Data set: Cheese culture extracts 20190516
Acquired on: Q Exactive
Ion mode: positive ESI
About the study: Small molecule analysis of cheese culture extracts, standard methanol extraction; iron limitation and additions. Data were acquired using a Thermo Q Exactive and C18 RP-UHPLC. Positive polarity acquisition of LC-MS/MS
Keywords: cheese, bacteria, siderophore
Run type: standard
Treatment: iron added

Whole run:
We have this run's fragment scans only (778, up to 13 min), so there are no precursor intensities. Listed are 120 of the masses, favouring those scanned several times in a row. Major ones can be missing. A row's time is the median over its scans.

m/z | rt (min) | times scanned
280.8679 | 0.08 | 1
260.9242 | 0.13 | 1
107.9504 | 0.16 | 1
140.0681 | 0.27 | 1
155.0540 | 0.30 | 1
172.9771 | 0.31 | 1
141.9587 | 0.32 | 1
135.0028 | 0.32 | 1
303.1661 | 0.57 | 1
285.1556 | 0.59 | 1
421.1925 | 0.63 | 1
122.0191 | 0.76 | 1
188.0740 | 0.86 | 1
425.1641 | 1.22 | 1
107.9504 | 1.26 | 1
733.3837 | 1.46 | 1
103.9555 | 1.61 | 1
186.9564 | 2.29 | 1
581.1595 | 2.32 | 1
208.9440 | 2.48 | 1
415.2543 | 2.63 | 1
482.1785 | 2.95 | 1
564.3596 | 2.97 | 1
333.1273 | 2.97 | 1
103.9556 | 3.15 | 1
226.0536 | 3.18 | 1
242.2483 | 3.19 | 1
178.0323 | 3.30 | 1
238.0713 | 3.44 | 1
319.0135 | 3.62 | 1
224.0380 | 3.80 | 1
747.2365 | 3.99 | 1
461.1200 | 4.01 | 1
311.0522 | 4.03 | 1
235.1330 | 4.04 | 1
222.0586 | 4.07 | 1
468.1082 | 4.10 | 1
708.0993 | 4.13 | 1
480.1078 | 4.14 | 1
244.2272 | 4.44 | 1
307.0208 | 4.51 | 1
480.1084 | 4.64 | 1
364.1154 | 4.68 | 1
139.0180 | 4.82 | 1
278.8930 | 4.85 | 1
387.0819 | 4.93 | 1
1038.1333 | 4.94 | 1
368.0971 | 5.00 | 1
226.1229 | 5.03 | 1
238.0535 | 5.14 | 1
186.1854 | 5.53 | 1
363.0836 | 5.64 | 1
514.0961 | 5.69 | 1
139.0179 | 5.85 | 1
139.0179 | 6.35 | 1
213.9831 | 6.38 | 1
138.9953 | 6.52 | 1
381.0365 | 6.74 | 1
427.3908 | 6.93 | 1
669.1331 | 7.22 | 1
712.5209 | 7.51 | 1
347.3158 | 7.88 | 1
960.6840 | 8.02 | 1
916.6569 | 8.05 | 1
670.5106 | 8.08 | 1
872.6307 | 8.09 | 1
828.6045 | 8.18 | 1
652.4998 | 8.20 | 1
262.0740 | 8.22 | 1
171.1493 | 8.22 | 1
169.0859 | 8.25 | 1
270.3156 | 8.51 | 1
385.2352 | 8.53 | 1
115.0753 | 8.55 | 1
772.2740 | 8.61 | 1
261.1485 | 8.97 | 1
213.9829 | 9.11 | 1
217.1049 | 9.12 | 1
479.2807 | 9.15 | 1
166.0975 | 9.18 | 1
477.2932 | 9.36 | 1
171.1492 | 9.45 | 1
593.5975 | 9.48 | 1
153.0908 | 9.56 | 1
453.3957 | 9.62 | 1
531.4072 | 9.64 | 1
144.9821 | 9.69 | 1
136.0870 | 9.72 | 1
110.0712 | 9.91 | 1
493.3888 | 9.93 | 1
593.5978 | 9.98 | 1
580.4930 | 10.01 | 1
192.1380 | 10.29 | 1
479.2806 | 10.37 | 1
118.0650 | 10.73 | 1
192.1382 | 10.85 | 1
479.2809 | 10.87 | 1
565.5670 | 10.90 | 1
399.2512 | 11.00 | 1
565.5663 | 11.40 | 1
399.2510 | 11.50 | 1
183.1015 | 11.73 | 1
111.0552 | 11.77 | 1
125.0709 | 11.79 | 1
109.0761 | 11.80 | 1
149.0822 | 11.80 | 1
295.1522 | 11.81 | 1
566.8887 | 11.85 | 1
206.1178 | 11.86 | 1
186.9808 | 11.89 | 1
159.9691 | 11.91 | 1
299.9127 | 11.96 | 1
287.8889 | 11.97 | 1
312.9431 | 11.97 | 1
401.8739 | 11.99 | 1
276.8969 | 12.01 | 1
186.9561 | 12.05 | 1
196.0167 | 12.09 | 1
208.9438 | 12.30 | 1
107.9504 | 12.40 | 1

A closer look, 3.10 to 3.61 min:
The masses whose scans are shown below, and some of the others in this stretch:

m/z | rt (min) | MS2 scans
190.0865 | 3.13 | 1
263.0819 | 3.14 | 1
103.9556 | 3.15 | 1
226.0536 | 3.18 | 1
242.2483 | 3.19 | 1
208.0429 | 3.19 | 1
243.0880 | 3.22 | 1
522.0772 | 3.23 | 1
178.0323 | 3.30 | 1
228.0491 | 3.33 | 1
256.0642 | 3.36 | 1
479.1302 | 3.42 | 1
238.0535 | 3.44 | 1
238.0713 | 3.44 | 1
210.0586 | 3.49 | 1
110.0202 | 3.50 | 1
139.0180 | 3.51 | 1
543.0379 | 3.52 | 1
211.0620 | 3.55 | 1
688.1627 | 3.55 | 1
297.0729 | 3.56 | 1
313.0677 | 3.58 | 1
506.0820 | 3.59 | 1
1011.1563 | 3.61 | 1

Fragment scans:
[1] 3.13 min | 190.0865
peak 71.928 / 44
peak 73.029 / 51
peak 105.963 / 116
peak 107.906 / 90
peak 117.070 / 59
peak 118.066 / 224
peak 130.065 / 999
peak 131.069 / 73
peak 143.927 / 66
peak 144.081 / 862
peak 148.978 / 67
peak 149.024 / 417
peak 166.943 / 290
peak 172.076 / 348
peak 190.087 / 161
C11H12NO2+; most likely C11H11NO2 as [M+H]+. No structure assigned. Likely class: Indoles and derivatives.
Structure candidates for C11H11NO2 [M+H]+, most likely first:
  2-hydroxy-3-(1H-indol-3-yl)propanal, O=CC(O)Cc1c[nH]c2ccccc12 (0.14)
  2-hydroxy-3-(1H-indol-2-yl)propanal, O=CC(O)Cc1cc2ccccc2[nH]1 (0.05)
  something else (0.81)
Peak assignments:
  190.087: C11H12NO2+ precursor
  172.076: C11H10NO+
  144.081: C10H10N+
  130.065: C9H8N+
  118.066: C8H8N+
  117.070: C9H9+
  73.029: C3H5O2+

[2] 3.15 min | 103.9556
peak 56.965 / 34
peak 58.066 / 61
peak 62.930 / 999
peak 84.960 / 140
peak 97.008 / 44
Reads as inorganic or metal-containing ion.

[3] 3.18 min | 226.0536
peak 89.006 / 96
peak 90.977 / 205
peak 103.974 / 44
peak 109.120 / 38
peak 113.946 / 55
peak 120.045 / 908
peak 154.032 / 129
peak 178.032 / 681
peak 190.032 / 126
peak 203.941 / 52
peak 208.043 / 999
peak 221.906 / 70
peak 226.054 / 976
C10H12NO3S+; most likely C10H11NO3S as [M+H]+. No structure assigned.
Structure candidates for C10H11NO3S [M+H]+, most likely first:
  OCC1N=C(c2ccccc2O)SC1O (in silico) (0.05)
  Oc1ccccc1C1=NC(C(O)O)CS1 (in silico) (0.04)
  OCC1(O)CSC(c2ccccc2O)=N1 (in silico) (0.03)
  something else (0.88)
Peak assignments:
  226.054: C10H12NO3S+ precursor
  208.043: C10H10NO2S+
  190.032: C10H8NOS+
  178.032: C9H8NOS+
  154.032: C7H8NOS+
  120.045: C7H6NO+
  89.006: C3H5OS+

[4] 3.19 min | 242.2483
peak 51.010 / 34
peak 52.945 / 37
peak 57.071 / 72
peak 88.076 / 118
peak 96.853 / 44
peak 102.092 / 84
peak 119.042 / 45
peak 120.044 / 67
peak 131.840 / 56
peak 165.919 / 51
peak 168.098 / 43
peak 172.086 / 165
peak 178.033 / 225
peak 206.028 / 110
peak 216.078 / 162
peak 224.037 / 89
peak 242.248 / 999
Unassigned.

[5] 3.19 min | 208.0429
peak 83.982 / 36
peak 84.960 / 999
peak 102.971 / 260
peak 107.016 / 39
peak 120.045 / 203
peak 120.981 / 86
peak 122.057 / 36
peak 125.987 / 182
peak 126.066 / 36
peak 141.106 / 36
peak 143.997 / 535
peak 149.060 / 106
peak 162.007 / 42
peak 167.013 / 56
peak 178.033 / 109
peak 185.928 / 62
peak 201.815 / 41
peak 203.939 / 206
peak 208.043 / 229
Probably not a sample metabolite as such: calcium adduct ion, CaC4H14N3O2S+.

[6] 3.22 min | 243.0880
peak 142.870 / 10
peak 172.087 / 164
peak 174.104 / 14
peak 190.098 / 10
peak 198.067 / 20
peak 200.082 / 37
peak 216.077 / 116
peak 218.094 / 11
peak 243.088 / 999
Putatively lumichrome (C12H10N4O2, [M+H]+): Cc1cc2nc3nc(O)nc(O)c3nc2cc1C Stereochemistry is not determined. (Pteridines and derivatives).
Peak assignments:
  243.088: C12H11N4O2+ precursor
  216.077: C11H10N3O2+
  200.082: C11H10N3O+
  198.067: C11H8N3O+
  172.087: C10H10N3+

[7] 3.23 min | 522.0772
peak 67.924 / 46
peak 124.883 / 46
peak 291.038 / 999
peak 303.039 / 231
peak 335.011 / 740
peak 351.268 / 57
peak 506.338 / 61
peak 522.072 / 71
Candidate ion formulas, none certain: C15H24NO17S+, score 0.82. Assuming C15H24NO17S+: fragment formulas: 303.039 C8H15O10S+, 291.038 C7H15O10S+.

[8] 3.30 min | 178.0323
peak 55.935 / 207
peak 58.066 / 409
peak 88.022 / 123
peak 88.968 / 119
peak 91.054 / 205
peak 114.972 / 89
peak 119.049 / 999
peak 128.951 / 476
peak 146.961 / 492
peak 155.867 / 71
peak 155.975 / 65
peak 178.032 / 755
Best ion formula, uncertain: C9H8NOS+. This ion alone may not settle the call.

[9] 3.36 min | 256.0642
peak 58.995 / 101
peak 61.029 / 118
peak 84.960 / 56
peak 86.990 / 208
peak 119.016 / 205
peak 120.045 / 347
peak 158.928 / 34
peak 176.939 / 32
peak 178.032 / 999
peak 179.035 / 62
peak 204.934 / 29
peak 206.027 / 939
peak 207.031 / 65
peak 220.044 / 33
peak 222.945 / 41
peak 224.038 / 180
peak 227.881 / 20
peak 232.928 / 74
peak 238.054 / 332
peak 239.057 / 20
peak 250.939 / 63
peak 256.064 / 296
C11H14NO4S+; most likely C11H13NO4S as [M+H]+. No structure assigned.
Peak assignments:
  256.064: C11H14NO4S+ precursor
  238.054: C11H12NO3S+
  224.038: C10H10NO3S+
  206.027: C10H8NO2S+
  178.032: C9H8NOS+
  120.045: C7H6NO+
  119.016: C4H7O2S+
  86.990: C3H3OS+
  61.029: C2H5O2+
  58.995: C2H3S+

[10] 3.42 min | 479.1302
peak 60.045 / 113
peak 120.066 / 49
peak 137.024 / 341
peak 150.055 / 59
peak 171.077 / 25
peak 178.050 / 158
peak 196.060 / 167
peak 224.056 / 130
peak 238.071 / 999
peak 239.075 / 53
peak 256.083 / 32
The ion is C21H23N2O11+. Likely class: Peptidomimetics.
Peak assignments:
  238.071: C11H12NO5+
  224.056: C10H10NO5+
  196.060: C9H10NO4+
  178.050: C9H8NO3+
  150.055: C8H8NO2+
  137.024: C7H5O3+
  120.066: C4H10NO3+
  60.045: C2H6NO+

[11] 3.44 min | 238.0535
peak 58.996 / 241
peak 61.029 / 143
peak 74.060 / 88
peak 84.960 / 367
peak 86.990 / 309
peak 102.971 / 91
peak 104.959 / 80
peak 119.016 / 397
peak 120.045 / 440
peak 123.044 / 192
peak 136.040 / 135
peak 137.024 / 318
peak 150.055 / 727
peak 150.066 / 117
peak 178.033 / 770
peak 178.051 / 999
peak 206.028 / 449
Elutes with scan 9, and together they fit one molecule, C11H13NO4S, as [M+H]+ there and [M+H-H2O]+ here. The ion is then C11H12NO3S+.
Structure candidates for C11H11NO3S [M+H]+, most likely first:
  COC(=O)C1CSC(c2ccccc2O)=N1 (0.48)
  something else (0.52)
Peak assignments:
  206.028: C10H8NO2S+
  178.051: C9H8NO3+
  178.033: C9H8NOS+
  150.055: C8H8NO2+
  137.024: C7H5O3+
  136.040: C7H6NO2+
  123.044: C7H7O2+
  120.045: C7H6NO+
  119.016: C4H7O2S+
  86.990: C3H3OS+
  74.060: C3H8NO+
  61.029: C2H5O2+
  58.996: C2H3S+

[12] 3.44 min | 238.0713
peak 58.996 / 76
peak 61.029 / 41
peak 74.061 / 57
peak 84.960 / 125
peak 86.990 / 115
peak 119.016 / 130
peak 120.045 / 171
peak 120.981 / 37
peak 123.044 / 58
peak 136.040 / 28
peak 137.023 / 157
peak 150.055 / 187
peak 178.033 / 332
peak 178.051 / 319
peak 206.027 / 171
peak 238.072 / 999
C11H12NO5+; most likely C11H11NO5 as [M+H]+. No structure assigned. Likely class: Carboxylic acids and derivatives.
Structure candidates for C11H11NO5 [M+H]+, most likely first:
  COC(=O)C1COC(c2cccc(O)c2O)=N1 (in silico) (0.11)
  something else (0.89)
Peak assignments:
  238.072: C11H12NO5+ precursor
  178.051: C9H8NO3+
  150.055: C8H8NO2+
  137.023: C7H5O3+
  136.040: C7H6NO2+
  123.044: C7H7O2+
  120.045: C7H6NO+
  74.061: C3H8NO+
  61.029: C2H5O2+

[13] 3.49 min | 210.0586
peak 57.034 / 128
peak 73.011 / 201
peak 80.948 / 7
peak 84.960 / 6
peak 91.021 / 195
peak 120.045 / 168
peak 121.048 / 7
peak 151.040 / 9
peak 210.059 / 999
Tentatively Aerugine, OCC1CSC(c2ccccc2O)=N1 or a related isomer (C10H11NO2S, [M+H]+). Likely class: Phenols.
Structure candidates for C10H11NO2S [M+H]+, most likely first:
  Aerugine, OCC1CSC(c2ccccc2O)=N1 (0.28)
  something else (0.72)
Peak assignments:
  210.059: C10H12NO2S+ precursor
  120.045: C7H6NO+
  91.021: C3H7OS+
  73.011: C3H5S+
  57.034: C3H5O+

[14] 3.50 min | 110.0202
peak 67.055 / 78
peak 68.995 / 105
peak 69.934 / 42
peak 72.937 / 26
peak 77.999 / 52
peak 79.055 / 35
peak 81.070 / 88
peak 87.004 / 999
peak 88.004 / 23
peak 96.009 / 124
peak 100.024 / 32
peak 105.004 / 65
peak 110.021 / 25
No annotation.

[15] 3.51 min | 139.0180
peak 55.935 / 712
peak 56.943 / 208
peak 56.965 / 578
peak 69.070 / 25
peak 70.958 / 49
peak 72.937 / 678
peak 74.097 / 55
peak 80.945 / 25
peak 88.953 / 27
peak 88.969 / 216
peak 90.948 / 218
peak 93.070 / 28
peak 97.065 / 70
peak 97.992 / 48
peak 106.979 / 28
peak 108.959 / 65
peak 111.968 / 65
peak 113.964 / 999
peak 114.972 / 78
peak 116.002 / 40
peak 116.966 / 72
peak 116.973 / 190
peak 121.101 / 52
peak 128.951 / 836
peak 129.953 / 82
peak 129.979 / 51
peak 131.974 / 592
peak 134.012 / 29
Reads as inorganic or metal-containing ion.

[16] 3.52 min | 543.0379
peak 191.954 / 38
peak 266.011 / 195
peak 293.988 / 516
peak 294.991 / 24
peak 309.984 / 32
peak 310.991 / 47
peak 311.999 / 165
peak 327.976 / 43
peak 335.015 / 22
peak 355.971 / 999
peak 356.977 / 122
Reads as inorganic or metal-containing ion.

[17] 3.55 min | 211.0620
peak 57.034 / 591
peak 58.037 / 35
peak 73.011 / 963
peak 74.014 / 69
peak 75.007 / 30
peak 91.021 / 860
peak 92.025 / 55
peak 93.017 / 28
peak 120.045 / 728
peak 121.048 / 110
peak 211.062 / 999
C10H12NO2S+; most likely C10H11NO2S as [M+H]+. No structure assigned. Likely class: Phenols. The selected precursor is its M+1 isotope peak.

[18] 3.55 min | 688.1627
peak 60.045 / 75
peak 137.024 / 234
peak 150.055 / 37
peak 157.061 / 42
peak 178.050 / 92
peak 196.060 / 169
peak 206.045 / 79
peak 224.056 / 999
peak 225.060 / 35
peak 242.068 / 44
Likely apo-Enterobactin, O=C(NC(COC(=O)C(COC(=O)C(CO)NC(=O)c1cccc(O)c1O)NC(=O)c1cccc(O)c1O)C(=O)O)c1cccc(O)c1O (C30H29N3O16, [M+H]+). Likely class: Peptidomimetics.
Structure candidates for C30H29N3O16 [M+H]+, most likely first:
  apo-Enterobactin, O=C(NC(COC(=O)C(COC(=O)C(CO)NC(=O)c1cccc(O)c1O)NC(=O)c1cccc(O)c1O)C(=O)O)c1cccc(O)c1O (0.71)
  O=C(NC(CO)C(=O)N(C(=O)c1cccc(O)c1O)C(CO)C(=O)N(C(=O)c1cccc(O)c1O)C(CO)C(=O)O)c1cccc(O)c1O (0.06)
  O=C(NC(CO)C(=O)OCC(NC(=O)c1cccc(O)c1O)C(=O)OC(=O)C(CO)NC(=O)c1cccc(O)c1O)c1cccc(O)c1O (0.05)
  something else (0.18)
Peak assignments:
  224.056: C10H10NO5+
  206.045: C10H8NO4+
  196.060: C9H10NO4+ from *C(CO)NC(=O)c1cccc(O)c1O
  178.050: C9H8NO3+
  157.061: C6H9N2O3+
  137.024: C7H5O3+ from *C(=O)c1cccc(O)c1O
  60.045: C2H6NO+

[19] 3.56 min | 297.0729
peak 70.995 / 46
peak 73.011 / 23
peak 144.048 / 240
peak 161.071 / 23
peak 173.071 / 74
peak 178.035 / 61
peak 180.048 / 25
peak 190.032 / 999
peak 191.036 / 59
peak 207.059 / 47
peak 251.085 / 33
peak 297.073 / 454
Likely OCC1CSC(C2CSC(c3ccccc3O)=N2)N1 (C13H16N2O2S2, [M+H]+). Likely class: Phenols.
Structure candidates for C13H16N2O2S2 [M+H]+, most likely first:
  OCC1CSC(C2CSC(c3ccccc3O)=N2)N1 (0.77)
  something else (0.23)
Peak assignments:
  297.073: C13H17N2O2S2+ precursor
  207.059: C10H11N2OS+
  190.032: C10H8NOS+
  178.035: C6H12NOS2+
  173.071: C10H9N2O+
  144.048: C6H10NOS+
  70.995: C3H3S+

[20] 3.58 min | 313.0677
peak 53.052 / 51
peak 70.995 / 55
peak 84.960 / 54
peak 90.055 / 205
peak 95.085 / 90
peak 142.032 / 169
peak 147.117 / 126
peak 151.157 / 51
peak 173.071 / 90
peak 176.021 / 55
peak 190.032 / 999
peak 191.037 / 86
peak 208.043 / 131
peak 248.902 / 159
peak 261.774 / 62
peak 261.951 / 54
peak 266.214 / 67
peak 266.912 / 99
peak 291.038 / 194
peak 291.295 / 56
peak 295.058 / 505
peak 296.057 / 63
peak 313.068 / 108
Best ion formula, uncertain: C13H17N2O3S2+.
Structure candidates for C13H16N2O3S2 [M+H]+, most likely first:
  CC1Cc2sc3nc(S(C)=O)n(C)c(=O)c3c2CC1O (in silico) (0.13)
  something else (0.87)
Peak assignments:
  313.068: C13H17N2O3S2+ precursor
  295.058: C13H15N2O2S2+
  208.043: C10H10NO2S+
  190.032: C10H8NOS+
  176.021: C6H10NOS2+
  173.071: C10H9N2O+
  147.117: C11H15+
  142.032: C6H8NOS+
  95.085: C7H11+
  90.055: C3H8NO2+
  70.995: C3H3S+

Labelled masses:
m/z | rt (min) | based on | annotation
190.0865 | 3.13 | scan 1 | probably C11H11NO2 [M+H]+
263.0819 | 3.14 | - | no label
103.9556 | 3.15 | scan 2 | probably an inorganic or metal-containing ion
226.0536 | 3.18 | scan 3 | probably C10H11NO3S [M+H]+
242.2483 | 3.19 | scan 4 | no label
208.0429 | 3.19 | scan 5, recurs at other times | probably a calcium adduct ion (perhaps background, or a peak's tail)
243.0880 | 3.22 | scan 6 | putatively lumichrome, C12H10N4O2 [M+H]+
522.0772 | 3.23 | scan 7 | no label
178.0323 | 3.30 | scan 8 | tentatively C9H8NOS+
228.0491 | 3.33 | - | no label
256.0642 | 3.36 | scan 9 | probably C11H13NO4S [M+H]+
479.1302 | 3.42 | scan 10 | C21H23N2O11+
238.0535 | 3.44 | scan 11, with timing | probably [M+H-H2O]+ of the molecule that gives 256.0642 (C11H13NO4S)
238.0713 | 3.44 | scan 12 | probably C11H11NO5 [M+H]+
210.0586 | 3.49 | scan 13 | tentatively Aerugine or an isomer, C10H11NO2S [M+H]+
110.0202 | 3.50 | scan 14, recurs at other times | no label (perhaps background, or a peak's tail)
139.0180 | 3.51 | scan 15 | probably an inorganic or metal-containing ion
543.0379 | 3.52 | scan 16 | probably an inorganic or metal-containing ion
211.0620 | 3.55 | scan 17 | perhaps an isotope peak of C10H12NO2S+
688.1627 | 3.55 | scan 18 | likely apo-Enterobactin, C30H29N3O16 [M+H]+
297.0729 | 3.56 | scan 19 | likely OCC1CSC(C2CSC(c3ccccc3O)=N2)N1, C13H16N2O2S2 [M+H]+
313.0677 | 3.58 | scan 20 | tentatively C13H17N2O3S2+
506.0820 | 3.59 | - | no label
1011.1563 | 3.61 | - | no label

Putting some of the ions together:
- At 3.36 min, 2 masses probably come from one molecule, C11H13NO4S: 256.0642 [M+H]+ and 238.0535 [M+H-H2O]+.